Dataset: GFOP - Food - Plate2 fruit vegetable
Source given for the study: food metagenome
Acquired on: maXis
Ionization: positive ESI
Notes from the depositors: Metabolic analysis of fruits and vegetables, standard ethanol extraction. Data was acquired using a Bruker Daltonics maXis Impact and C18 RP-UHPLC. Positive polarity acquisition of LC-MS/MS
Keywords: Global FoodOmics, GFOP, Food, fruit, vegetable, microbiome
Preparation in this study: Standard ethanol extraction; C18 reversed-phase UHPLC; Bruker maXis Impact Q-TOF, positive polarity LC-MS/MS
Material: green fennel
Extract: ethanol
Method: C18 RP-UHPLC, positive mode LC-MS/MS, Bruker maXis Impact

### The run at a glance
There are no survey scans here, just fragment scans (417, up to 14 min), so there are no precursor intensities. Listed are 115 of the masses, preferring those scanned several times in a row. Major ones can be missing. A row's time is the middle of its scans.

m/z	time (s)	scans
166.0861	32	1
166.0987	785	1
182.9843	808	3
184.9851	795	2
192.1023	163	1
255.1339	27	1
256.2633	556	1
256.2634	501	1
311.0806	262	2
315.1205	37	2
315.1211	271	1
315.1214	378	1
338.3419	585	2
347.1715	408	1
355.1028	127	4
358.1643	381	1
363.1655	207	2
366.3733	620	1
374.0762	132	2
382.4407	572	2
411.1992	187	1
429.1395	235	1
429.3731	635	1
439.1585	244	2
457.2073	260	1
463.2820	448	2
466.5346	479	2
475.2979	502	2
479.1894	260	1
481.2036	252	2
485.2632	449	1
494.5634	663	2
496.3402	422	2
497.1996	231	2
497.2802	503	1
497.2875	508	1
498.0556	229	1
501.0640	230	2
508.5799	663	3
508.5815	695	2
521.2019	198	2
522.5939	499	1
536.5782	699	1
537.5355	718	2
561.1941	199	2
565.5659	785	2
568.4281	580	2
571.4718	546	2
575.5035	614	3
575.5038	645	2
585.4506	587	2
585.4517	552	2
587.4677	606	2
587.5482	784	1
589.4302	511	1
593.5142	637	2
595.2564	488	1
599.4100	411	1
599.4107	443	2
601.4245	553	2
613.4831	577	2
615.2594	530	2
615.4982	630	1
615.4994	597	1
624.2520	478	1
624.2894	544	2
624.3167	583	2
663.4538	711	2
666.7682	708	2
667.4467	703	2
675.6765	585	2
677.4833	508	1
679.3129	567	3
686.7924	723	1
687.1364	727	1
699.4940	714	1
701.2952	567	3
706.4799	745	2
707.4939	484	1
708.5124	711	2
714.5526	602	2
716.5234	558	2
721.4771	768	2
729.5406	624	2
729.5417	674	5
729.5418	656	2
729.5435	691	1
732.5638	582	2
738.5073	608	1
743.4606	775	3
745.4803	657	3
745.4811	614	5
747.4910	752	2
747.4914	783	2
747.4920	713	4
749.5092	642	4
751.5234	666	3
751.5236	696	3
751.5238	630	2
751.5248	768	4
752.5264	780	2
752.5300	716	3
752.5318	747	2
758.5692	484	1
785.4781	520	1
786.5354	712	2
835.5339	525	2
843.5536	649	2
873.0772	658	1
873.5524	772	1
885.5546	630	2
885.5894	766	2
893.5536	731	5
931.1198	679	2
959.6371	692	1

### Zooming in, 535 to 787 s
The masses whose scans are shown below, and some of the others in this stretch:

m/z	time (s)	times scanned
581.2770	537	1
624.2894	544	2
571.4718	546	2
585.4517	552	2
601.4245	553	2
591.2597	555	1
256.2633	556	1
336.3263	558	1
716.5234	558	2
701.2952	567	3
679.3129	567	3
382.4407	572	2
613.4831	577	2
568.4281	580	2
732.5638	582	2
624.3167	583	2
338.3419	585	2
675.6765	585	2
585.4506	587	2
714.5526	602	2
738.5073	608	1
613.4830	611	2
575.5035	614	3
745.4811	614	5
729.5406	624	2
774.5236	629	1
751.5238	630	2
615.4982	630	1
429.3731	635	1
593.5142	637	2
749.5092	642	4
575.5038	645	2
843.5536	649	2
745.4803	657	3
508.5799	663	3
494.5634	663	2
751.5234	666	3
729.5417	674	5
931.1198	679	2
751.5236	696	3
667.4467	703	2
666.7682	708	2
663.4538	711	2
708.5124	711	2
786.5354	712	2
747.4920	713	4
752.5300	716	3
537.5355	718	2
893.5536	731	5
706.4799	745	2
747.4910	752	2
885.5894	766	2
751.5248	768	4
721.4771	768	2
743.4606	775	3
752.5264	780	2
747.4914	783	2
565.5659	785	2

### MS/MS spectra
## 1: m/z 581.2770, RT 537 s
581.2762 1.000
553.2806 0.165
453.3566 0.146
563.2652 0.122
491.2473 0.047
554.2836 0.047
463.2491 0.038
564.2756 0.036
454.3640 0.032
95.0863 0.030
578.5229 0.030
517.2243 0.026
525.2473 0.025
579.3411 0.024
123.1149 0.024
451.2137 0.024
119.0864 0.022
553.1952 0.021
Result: Precursor loses H2O to 563.2652, CO to 553.2806. Fragments with one fitting formula: 95.0863 C7H11+.

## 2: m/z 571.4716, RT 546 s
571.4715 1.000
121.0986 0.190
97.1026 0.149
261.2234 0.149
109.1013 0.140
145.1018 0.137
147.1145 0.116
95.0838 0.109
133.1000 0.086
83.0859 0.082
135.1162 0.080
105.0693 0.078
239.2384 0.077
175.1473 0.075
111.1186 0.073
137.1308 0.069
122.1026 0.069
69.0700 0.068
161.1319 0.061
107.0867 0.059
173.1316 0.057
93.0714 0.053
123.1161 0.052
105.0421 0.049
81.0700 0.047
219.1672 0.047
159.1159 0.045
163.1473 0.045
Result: Fragments with one fitting formula: 173.1316 C13H17+, 163.1473 C12H19+, 161.1319 C12H17+, 145.1018 C11H13+, 135.1162 C10H15+, 123.1161 C9H15+, 109.1013 C8H13+, 105.0693 C8H9+, 83.0859 C6H11+, 81.0700 C6H9+, 69.0700 C5H9+.

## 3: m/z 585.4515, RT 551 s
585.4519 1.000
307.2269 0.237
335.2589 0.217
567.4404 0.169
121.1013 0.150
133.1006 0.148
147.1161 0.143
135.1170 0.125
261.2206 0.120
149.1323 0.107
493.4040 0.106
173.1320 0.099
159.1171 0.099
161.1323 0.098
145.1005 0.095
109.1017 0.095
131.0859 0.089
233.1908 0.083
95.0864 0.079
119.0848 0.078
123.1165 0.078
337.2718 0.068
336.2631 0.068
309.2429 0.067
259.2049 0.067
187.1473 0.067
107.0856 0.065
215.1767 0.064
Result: Ion formula C37H61O5+; adduct and structure open. Confidence 1.00. Class: Glycerolipids.
Annotated peaks: 585.4519 precursor; 567.4404 C37H59O4+ (H2O lost); 493.4040 C34H53O2+ (C3H8O3 lost); 335.2589 C21H35O3+; 309.2429 C19H33O3+; 307.2269 C19H31O3+; 261.2206 C18H29O+; 259.2049 C18H27O+; 233.1908 C16H25O+; 187.1473 C14H19+; 173.1320 C13H17+; 161.1323 C12H17+; 159.1171 C12H15+; 149.1323 C11H17+; 147.1161 C11H15+; 145.1005 C11H13+; 135.1170 C10H15+; 133.1006 C10H13+; 131.0859 C10H11+; 123.1165 C9H15+; 121.1013 C9H13+; 119.0848 C9H11+; 109.1017 C8H13+; 107.0856 C8H11+; 95.0864 C7H11+

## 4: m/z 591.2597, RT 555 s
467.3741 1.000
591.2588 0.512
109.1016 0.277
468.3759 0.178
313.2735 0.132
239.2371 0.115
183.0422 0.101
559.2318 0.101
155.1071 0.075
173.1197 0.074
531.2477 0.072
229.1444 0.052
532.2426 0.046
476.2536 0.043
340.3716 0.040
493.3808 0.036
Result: Precursor loses CH4O to 559.2318. Fragments with one fitting formula: 155.1071 C9H15O2+, 109.1016 C8H13+.

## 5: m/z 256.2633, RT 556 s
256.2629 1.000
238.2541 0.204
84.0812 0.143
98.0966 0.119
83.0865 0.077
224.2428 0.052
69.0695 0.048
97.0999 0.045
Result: Ion C16H34NO+, likely [M+H]+ of C16H33NO; structure open. Confidence 0.96.
Annotated peaks: 256.2629 precursor; 238.2541 C16H32N+ (H2O lost); 98.0966 C6H12N+; 84.0812 C5H10N+; 69.0695 C5H9+

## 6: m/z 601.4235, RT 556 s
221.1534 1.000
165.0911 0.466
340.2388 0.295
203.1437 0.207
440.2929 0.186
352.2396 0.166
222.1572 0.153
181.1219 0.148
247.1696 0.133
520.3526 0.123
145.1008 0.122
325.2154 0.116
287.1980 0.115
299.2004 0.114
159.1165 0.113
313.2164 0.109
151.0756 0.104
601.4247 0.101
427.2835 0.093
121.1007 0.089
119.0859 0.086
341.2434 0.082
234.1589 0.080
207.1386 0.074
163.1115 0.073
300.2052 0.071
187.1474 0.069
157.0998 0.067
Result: Tentative composition C40H57O4+. Confidence 0.79.
Annotated peaks: 601.4247 precursor; 520.3526 C34H48O4+•; 440.2929 C28H40O4+•; 427.2835 C27H39O4+; 352.2396 C24H32O2+•; 340.2388 C23H32O2+•; 325.2154 C22H29O2+; 313.2164 C21H29O2+; 299.2004 C20H27O2+; 247.1696 C16H23O2+; 221.1534 C14H21O2+; 207.1386 C13H19O2+; 203.1437 C14H19O+; 187.1474 C14H19+; 181.1219 C11H17O2+; 165.0911 C10H13O2+; 163.1115 C11H15O+; 159.1165 C12H15+; 151.0756 C9H11O2+; 145.1008 C11H13+; 121.1007 C9H13+; 119.0859 C9H11+

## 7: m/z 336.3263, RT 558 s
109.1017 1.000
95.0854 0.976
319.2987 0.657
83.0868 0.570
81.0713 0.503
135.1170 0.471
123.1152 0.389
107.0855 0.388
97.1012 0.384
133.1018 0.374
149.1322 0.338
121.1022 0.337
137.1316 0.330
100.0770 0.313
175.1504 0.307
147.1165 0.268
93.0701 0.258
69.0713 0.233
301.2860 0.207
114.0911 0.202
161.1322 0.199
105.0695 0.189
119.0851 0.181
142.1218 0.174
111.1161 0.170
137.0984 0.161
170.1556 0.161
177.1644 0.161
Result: Ion C22H42NO+, likely [M+H]+ of C22H41NO; structure open. Confidence 0.94.
Annotated peaks: 319.2987 C22H39O+ (NH3 lost); 177.1644 C13H21+; 161.1322 C12H17+; 149.1322 C11H17+; 147.1165 C11H15+; 142.1218 C8H16NO+; 137.1316 C10H17+; 135.1170 C10H15+; 133.1018 C10H13+; 119.0851 C9H11+; 114.0911 C6H12NO+; 111.1161 C8H15+; 109.1017 C8H13+; 107.0855 C8H11+; 105.0695 C8H9+; 97.1012 C7H13+; 95.0854 C7H11+; 93.0701 C7H9+

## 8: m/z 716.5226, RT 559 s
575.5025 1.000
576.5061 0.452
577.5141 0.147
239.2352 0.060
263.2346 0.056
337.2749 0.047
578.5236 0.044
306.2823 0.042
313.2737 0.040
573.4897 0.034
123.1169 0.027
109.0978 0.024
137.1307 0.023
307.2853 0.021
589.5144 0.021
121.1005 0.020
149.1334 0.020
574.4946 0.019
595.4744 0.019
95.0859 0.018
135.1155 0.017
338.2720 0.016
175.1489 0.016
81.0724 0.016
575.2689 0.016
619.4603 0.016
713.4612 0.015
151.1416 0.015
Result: phosphatidylethanolamine; PE 34:2; C39H74NO8P; [M+H]+.
Annotated peaks: 575.5025 C37H67O4+; 337.2749 C21H37O3+

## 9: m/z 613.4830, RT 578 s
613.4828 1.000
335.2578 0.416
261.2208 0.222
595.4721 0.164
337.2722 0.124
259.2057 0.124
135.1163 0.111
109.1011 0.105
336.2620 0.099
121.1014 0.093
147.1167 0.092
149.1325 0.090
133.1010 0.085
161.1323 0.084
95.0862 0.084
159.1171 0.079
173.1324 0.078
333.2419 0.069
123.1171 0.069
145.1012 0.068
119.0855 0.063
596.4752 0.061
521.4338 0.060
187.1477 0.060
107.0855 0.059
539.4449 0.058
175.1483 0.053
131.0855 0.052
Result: Ion formula C39H65O5+; adduct and structure open. Confidence 1.00. Class: Glycerolipids.
Annotated peaks: 613.4828 precursor; 595.4721 C39H63O4+ (H2O lost); 539.4449 C36H59O3+ (C3H6O2 lost); 521.4338 C36H57O2+ (C3H8O3 lost); 337.2722 C21H37O3+; 335.2578 C21H35O3+; 333.2419 C21H33O3+; 261.2208 C18H29O+; 259.2057 C18H27O+; 187.1477 C14H19+; 175.1483 C13H19+; 173.1324 C13H17+; 161.1323 C12H17+; 159.1171 C12H15+; 149.1325 C11H17+; 147.1167 C11H15+; 145.1012 C11H13+; 135.1163 C10H15+; 133.1010 C10H13+; 131.0855 C10H11+; 123.1171 C9H15+; 121.1014 C9H13+; 119.0855 C9H11+; 109.1011 C8H13+; 107.0855 C8H11+; 95.0862 C7H11+

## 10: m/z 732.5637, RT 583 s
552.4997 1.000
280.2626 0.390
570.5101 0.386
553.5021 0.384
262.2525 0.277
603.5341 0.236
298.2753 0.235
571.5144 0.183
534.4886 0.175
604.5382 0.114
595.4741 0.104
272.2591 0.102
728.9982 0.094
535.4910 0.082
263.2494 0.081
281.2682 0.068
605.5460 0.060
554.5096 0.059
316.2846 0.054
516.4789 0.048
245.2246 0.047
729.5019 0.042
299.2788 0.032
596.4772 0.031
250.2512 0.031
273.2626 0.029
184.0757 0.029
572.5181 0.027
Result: Ion C40H78NO10+, likely [M+H]+ of C40H77NO10; structure open. Confidence 0.97. Class: Sphingolipids.
Annotated peaks: 603.5341 C39H71O4+; 570.5101 C34H68NO5+; 552.4997 C34H66NO4+; 534.4886 C34H64NO3+; 316.2846 C18H38NO3+; 298.2753 C18H36NO2+; 280.2626 C18H34NO+; 272.2591 C16H34NO2+; 262.2525 C18H32N+

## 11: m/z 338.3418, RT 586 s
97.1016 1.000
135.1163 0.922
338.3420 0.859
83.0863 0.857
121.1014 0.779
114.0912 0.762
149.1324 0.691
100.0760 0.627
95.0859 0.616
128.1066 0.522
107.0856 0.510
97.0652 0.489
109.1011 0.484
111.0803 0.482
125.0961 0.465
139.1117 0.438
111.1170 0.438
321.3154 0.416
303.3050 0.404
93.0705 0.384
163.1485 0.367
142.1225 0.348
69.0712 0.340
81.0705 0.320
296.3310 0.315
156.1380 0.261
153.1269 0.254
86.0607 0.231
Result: Ion formula C22H44NO+; adduct and structure open. Confidence 1.00. Class: Fatty Acyls.
Annotated peaks: 338.3420 precursor; 321.3154 C22H41O+ (NH3 lost); 303.3050 C22H39+ (H2O + NH3 lost); 296.3310 C20H42N+ (C2H2O lost); 163.1485 C12H19+; 156.1380 C9H18NO+; 153.1269 C10H17O+; 149.1324 C11H17+; 142.1225 C8H16NO+; 139.1117 C9H15O+; 135.1163 C10H15+; 128.1066 C7H14NO+; 125.0961 C8H13O+; 121.1014 C9H13+; 114.0912 C6H12NO+; 111.1170 C8H15+; 111.0803 C7H11O+; 109.1011 C8H13+; 107.0856 C8H11+; 100.0760 C5H10NO+; 97.1016 C7H13+; 97.0652 C6H9O+; 95.0859 C7H11+; 93.0705 C7H9+; 86.0607 C4H8NO+; 83.0863 C6H11+; 81.0705 C6H9+

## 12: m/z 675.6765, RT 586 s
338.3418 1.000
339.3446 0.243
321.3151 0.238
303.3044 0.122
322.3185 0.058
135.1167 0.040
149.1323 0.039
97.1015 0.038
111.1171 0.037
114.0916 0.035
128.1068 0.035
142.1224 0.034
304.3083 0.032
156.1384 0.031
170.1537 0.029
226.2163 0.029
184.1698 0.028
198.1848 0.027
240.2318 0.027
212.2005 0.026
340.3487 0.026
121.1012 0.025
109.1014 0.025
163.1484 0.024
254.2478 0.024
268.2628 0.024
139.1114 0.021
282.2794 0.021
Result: Ion formula C44H87N2O2+; adduct and structure open. Confidence 1.00. Class: Fatty Acyls.
Annotated peaks: 338.3418 C22H44NO+; 321.3151 C22H41O+; 303.3044 C22H39+

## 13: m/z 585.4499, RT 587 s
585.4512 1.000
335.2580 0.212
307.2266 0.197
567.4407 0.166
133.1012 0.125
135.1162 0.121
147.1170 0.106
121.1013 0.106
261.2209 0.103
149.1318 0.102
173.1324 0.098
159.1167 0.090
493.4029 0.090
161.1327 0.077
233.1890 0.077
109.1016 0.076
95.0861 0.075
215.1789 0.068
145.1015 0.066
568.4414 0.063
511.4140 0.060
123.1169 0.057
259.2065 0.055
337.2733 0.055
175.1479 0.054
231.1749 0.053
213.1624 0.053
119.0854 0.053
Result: Tentative composition C37H61O5+.
Annotated peaks: 585.4512 precursor; 567.4407 C37H59O4+ (H2O lost); 511.4140 C34H55O3+ (C3H6O2 lost); 493.4029 C34H53O2+ (C3H8O3 lost); 337.2733 C21H37O3+; 335.2580 C21H35O3+; 307.2266 C19H31O3+; 261.2209 C18H29O+; 259.2065 C18H27O+; 233.1890 C16H25O+; 231.1749 C16H23O+; 215.1789 C16H23+; 175.1479 C13H19+; 173.1324 C13H17+; 161.1327 C12H17+; 159.1167 C12H15+; 149.1318 C11H17+; 147.1170 C11H15+; 145.1015 C11H13+; 135.1162 C10H15+; 133.1012 C10H13+; 123.1169 C9H15+; 121.1013 C9H13+; 119.0854 C9H11+; 109.1016 C8H13+; 95.0861 C7H11+

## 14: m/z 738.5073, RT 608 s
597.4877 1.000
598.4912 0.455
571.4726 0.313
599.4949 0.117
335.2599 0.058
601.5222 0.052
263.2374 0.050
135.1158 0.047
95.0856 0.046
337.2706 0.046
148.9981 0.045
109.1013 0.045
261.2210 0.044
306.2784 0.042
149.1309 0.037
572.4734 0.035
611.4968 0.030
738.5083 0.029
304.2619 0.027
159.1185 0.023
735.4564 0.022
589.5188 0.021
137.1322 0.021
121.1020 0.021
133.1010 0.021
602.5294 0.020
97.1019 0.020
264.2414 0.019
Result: Level 3: PE 36:5 | C41H72NO8P | [M+H]+.
Annotated peaks: 738.5083 precursor; 597.4877 C39H65O4+; 571.4726 C37H63O4+; 306.2784 C20H36NO+; 263.2374 C18H31O+; 261.2210 C18H29O+; 135.1158 C10H15+; 109.1013 C8H13+; 95.0856 C7H11+

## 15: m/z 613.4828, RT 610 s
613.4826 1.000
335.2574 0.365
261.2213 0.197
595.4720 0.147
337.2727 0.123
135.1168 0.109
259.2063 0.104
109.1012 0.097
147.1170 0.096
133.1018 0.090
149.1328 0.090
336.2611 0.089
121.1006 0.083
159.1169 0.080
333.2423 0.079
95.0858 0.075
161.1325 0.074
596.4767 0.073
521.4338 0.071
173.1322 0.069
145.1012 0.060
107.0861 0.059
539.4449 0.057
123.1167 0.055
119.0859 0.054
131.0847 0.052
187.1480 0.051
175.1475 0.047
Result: Ion formula C39H65O5+; adduct and structure open. Confidence 1.00. Class: Glycerolipids.
Annotated peaks: 613.4826 precursor; 595.4720 C39H63O4+ (H2O lost); 539.4449 C36H59O3+ (C3H6O2 lost); 521.4338 C36H57O2+ (C3H8O3 lost); 337.2727 C21H37O3+; 335.2574 C21H35O3+; 333.2423 C21H33O3+; 261.2213 C18H29O+; 259.2063 C18H27O+; 187.1480 C14H19+; 175.1475 C13H19+; 173.1322 C13H17+; 161.1325 C12H17+; 159.1169 C12H15+; 149.1328 C11H17+; 147.1170 C11H15+; 145.1012 C11H13+; 135.1168 C10H15+; 133.1018 C10H13+; 131.0847 C10H11+; 123.1167 C9H15+; 121.1006 C9H13+; 119.0859 C9H11+; 109.1012 C8H13+; 107.0861 C8H11+; 95.0858 C7H11+

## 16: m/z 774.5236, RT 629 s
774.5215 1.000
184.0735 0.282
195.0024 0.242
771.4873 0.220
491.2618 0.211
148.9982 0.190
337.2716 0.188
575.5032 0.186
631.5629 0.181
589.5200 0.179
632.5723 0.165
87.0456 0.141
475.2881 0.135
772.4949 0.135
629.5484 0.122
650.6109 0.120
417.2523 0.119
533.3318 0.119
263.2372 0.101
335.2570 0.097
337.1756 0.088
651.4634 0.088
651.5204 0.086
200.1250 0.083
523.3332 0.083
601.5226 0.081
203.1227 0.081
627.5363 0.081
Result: phosphatidylserine; PS 35:2; C41H76NO10P; [M+H]+. Sum composition; the individual chains are not resolved.
Annotated peaks: 774.5215 precursor; 651.5204 C39H71O7+; 651.4634 C37H66NO6P+•; 589.5200 C38H69O4+; 575.5032 C37H67O4+; 491.2618 C23H42NO8P+•; 417.2523 C24H35NO5+•; 335.2570 C21H35O3+; 263.2372 C18H31O+

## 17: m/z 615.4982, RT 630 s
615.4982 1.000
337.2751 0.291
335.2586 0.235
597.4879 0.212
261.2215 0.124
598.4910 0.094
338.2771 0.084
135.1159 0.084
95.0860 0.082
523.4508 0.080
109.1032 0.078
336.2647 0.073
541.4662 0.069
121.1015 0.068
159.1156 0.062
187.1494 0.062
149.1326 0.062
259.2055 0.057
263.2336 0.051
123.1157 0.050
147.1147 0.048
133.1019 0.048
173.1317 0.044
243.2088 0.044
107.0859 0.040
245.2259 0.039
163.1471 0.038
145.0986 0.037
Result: Tentative composition C39H67O5+.
Annotated peaks: 615.4982 precursor; 597.4879 C39H65O4+ (H2O lost); 523.4508 C36H59O2+ (C3H8O3 lost); 337.2751 C21H37O3+; 335.2586 C21H35O3+; 261.2215 C18H29O+; 259.2055 C18H27O+; 245.2259 C18H29+; 173.1317 C13H17+; 163.1471 C12H19+; 149.1326 C11H17+; 135.1159 C10H15+; 133.1019 C10H13+; 121.1015 C9H13+; 107.0859 C8H11+; 95.0860 C7H11+

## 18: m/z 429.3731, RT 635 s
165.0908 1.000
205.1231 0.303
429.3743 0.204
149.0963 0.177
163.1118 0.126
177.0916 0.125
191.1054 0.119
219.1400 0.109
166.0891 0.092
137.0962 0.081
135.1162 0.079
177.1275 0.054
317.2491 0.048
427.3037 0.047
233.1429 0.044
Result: Ion formula C29H49O2+; adduct and structure open. Confidence 0.96. Class: Prenol lipids.
Annotated peaks: 429.3743 precursor; 317.2491 C21H33O2+; 205.1231 C13H17O2+; 177.1275 C12H17O+; 177.0916 C11H13O2+; 165.0908 C10H13O2+; 163.1118 C11H15O+; 149.0963 C10H13O+; 137.0962 C9H13O+; 135.1162 C10H15+

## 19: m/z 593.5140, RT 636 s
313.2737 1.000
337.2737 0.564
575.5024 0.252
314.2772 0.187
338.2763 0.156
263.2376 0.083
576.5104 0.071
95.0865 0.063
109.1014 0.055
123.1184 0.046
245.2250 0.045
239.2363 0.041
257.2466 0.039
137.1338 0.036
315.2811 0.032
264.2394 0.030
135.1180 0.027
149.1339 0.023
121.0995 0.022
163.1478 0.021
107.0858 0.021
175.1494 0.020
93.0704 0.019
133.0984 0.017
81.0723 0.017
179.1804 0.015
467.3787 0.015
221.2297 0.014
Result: Ion C37H69O5+, likely [M+H]+ of C37H68O5; structure open. Confidence 1.00. Class: Glycerolipids.
Annotated peaks: 575.5024 C37H67O4+ (H2O lost); 337.2737 C21H37O3+; 313.2737 C19H37O3+; 263.2376 C18H31O+; 245.2250 C18H29+; 239.2363 C16H31O+; 109.1014 C8H13+

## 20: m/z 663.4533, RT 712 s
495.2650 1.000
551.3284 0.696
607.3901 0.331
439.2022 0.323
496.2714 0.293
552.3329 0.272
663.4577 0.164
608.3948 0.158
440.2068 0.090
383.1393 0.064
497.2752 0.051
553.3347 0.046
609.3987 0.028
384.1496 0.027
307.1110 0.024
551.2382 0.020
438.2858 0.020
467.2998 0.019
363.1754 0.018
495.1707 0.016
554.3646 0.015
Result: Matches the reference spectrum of Tris(2,4-di-tert-butylphenyl)phosphate. Formula C42H63O4P, ion [M+H]+, structure CC(C)(C)c1ccc(OP(=O)(Oc2ccc(C(C)(C)C)cc2C(C)(C)C)Oc2ccc(C(C)(C)C)cc2C(C)(C)C)c(C(C)(C)C)c1. (Organic acids and derivatives / Organic phosphoric acids and derivatives).
Annotated peaks: 663.4577 precursor; 607.3901 C38H56O4P+ (C4H8 lost); 551.3284 C34H48O4P+; 496.2714 C30H41O4P+•; 495.2650 C30H40O4P+; 439.2022 C26H32O4P+; 383.1393 C22H24O4P+

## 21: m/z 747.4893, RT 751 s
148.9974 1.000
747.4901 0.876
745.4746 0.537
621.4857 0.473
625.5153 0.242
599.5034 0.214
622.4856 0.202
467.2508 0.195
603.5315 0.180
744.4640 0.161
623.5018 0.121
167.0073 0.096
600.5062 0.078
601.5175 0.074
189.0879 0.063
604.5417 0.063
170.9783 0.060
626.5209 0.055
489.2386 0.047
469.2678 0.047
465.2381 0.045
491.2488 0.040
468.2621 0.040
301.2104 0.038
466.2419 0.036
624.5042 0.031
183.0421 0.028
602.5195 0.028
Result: Ion C41H73NaO8P+, likely [M+Na]+ of C41H73O8P; structure open. Confidence 0.91.
Annotated peaks: 747.4901 precursor; 625.5153 C39H70NaO4+; 623.5018 C39H68NaO4+; 489.2386 C25H39NaO6P+; 469.2678 C23H43NaO6P+; 467.2508 C23H41NaO6P+; 189.0879 C10H14NaO2+; 167.0073 C2H9NaO5P+; 148.9974 C2H7NaO4P+

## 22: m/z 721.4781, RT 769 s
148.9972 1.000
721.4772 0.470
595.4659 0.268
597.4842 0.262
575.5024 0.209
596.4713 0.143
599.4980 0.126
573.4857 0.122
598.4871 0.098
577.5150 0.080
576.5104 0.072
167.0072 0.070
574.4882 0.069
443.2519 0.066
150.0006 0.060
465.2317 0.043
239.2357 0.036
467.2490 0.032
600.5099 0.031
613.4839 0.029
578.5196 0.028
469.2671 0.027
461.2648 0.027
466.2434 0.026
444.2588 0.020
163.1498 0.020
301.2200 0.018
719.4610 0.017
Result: CCC=CCC=CCC=CCCCCCCCC(=O)OC(COC(=O)CCCCCCCCCCCCCCC)COP(=O)(O)OCC or a close isomer (C39H71O8P, [M+Na]+). Confidence 0.91. Class: Glycerophospholipids.
Annotated peaks: 721.4772 precursor; 599.4980 C37H68NaO4+; 597.4842 C37H66NaO4+; 443.2519 C21H41NaO6P+; 167.0072 C2H9NaO5P+; 148.9972 C2H7NaO4P+
Chance of each structure for C39H71O8P [M+Na]+: CCC=CCC=CCC=CCCCCCCCC(=O)OC(COC(=O)CCCCCCCCCCCCCCC)COP(=O)(O)OCC 0.22; CCCC=CCC=CCCCCCCCC(=O)OC(COC(=O)CCCCCCCC=CCCCCCCCC)COP(=O)(O)OCC 0.04; CCC=CCC=CCC=CCCCCCCCCCC(=O)OC(COC(=O)CCCCCCCCCCCCC)COP(=O)(O)OCC 0.03; other 0.71

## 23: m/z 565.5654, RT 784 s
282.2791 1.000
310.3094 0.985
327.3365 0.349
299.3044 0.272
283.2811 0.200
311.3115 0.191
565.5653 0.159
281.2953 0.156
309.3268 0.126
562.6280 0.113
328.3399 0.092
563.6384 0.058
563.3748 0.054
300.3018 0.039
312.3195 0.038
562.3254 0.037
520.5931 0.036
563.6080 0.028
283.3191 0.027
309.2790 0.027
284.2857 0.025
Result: Ion C36H73N2O2+, likely [M+H]+ of C36H72N2O2; structure open. Confidence 0.98. Class: Fatty Acyls.
Annotated peaks: 565.5653 precursor; 327.3365 C20H43N2O+; 310.3094 C20H40NO+; 309.3268 C20H41N2+; 299.3044 C18H39N2O+; 282.2791 C18H36NO+; 281.2953 C18H37N2+
Chance of each structure for C36H72N2O2 [M+H]+: N-[2-(hexadecanoylamino)ethyl]octadecanamide, CCCCCCCCCCCCCCCCCC(=O)NCCNC(=O)CCCCCCCCCCCCCCC 0.60; other 0.40

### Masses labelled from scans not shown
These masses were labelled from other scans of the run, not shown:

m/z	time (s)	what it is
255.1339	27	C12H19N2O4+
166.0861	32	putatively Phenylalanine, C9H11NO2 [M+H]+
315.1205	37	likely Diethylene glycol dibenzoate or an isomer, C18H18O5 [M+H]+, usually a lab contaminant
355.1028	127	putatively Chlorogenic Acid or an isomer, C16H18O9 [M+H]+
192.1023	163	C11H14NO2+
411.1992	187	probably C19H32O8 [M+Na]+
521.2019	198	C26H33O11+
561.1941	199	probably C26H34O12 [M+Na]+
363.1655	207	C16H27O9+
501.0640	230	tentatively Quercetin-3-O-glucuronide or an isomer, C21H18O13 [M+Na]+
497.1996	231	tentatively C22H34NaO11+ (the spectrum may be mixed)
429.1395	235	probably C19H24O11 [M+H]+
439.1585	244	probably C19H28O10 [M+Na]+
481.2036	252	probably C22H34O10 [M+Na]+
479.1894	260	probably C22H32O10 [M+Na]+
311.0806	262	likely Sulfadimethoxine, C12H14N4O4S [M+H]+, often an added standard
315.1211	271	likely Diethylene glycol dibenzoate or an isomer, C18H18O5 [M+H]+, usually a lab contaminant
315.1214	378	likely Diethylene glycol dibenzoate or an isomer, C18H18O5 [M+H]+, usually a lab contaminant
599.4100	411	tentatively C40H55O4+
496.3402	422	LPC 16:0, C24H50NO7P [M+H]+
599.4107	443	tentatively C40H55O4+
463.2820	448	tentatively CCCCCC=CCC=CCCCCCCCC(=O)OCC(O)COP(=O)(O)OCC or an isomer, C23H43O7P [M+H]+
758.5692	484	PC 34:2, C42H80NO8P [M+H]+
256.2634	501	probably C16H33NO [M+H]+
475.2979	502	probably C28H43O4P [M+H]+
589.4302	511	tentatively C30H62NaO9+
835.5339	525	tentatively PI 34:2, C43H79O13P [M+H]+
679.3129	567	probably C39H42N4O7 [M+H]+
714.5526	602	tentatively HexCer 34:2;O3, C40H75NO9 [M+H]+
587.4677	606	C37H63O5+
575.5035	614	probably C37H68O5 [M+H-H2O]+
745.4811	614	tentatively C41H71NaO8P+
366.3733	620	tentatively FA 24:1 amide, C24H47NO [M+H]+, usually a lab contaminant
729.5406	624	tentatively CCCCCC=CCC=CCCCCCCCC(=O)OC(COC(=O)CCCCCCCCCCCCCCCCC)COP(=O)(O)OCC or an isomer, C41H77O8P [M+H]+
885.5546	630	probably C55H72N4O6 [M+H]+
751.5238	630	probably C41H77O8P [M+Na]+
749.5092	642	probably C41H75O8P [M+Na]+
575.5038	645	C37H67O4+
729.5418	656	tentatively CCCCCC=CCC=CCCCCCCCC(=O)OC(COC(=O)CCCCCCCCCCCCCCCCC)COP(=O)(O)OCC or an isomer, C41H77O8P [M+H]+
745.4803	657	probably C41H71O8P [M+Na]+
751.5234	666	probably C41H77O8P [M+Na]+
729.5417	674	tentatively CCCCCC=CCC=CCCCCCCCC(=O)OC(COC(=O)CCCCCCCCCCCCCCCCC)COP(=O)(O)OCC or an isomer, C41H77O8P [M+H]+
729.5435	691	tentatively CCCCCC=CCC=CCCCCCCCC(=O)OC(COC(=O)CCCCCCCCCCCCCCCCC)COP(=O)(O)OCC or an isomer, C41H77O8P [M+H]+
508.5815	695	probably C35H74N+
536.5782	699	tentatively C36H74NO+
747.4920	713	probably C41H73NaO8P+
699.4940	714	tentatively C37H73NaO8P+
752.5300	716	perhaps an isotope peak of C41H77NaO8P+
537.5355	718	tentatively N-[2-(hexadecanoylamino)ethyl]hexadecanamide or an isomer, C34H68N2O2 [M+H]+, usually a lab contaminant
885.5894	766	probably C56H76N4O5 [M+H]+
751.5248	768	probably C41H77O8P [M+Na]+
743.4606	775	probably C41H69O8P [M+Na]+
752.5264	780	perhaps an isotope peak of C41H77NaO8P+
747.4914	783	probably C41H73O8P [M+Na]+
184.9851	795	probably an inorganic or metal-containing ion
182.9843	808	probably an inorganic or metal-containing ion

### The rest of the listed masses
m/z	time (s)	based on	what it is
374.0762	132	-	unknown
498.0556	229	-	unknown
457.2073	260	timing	probably [M+H]+ of the molecule that gives 479.1894 (C22H32O10)
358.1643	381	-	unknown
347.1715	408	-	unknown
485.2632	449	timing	probably [M+Na]+ of the molecule that gives 463.2820 (tentatively CCCCCC=CCC=CCCCCCCCC(=O)OCC(O)COP(=O)(O)OCC or an isomer)
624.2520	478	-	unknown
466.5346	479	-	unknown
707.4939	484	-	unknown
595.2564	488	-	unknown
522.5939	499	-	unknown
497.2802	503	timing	probably [M+Na]+ of the molecule that gives 475.2979 (C28H43O4P)
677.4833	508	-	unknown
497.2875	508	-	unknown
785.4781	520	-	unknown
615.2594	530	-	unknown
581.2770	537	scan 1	unknown
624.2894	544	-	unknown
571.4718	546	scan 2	unknown
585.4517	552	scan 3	C37H61O5+
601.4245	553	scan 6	tentatively C40H57O4+
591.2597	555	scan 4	unknown
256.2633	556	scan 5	probably C16H33NO [M+H]+
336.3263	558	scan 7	probably C22H41NO [M+H]+
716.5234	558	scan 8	PE 34:2, C39H74NO8P [M+H]+
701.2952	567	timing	probably [M+Na]+ of the molecule that gives 679.3129 (C39H42N4O7)
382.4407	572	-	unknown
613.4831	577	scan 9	C39H65O5+
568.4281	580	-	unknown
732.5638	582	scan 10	probably C40H77NO10 [M+H]+
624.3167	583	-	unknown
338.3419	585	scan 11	C22H44NO+
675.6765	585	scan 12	C44H87N2O2+
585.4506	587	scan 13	tentatively C37H61O5+
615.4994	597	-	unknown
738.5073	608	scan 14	PE 36:5, C41H72NO8P [M+H]+
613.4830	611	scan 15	C39H65O5+
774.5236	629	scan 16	PS 35:2, C41H76NO10P [M+H]+
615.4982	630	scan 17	tentatively C39H67O5+
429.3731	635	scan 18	C29H49O2+
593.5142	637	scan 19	probably C37H68O5 [M+H]+
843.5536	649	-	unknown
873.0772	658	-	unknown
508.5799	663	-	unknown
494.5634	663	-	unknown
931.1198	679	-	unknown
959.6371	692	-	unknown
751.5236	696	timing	probably [M+Na]+ of the molecule that gives 729.5435 (C41H77O8P)
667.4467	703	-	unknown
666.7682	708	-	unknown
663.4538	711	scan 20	putatively Tris(2,4-di-tert-butylphenyl)phosphate, C42H63O4P [M+H]+, usually a lab contaminant
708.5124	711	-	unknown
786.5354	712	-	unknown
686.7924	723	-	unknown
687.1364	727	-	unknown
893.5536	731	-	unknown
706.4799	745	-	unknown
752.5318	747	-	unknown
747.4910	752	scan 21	probably C41H73O8P [M+Na]+
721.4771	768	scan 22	CCC=CCC=CCC=CCCCCCCCC(=O)OC(COC(=O)CCCCCCCCCCCCCCC)COP(=O)(O)OCC or an isomer, C39H71O8P [M+Na]+
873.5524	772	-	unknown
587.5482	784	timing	probably [M+Na]+ of the molecule that gives 565.5659 (C36H72N2O2)
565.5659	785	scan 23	probably C36H72N2O2 [M+H]+
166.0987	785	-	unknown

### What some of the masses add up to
- At 260 s, 2 masses probably come from one molecule, C22H32O10: 479.1894 [M+Na]+ and 457.2073 [M+H]+.
- At 448 s, 2 masses probably come from one molecule, tentatively CCCCCC=CCC=CCCCCCCCC(=O)OCC(O)COP(=O)(O)OCC or an isomer (C23H43O7P): 463.2820 [M+H]+ and 485.2632 [M+Na]+.
- At 502 s, 2 masses probably come from one molecule, C28H43O4P: 475.2979 [M+H]+ and 497.2802 [M+Na]+.
- At 567 s, 2 masses probably come from one molecule, C39H42N4O7: 679.3129 [M+H]+ and 701.2952 [M+Na]+.
- At 691 s, 2 masses probably come from one molecule, tentatively CCCCCC=CCC=CCCCCCCCC(=O)OC(COC(=O)CCCCCCCCCCCCCCCCC)COP(=O)(O)OCC or an isomer (C41H77O8P): 729.5435 [M+H]+ and 751.5236 [M+Na]+.
- At 785 s, 2 masses probably come from one molecule, C36H72N2O2: 565.5659 [M+H]+ and 587.5482 [M+Na]+.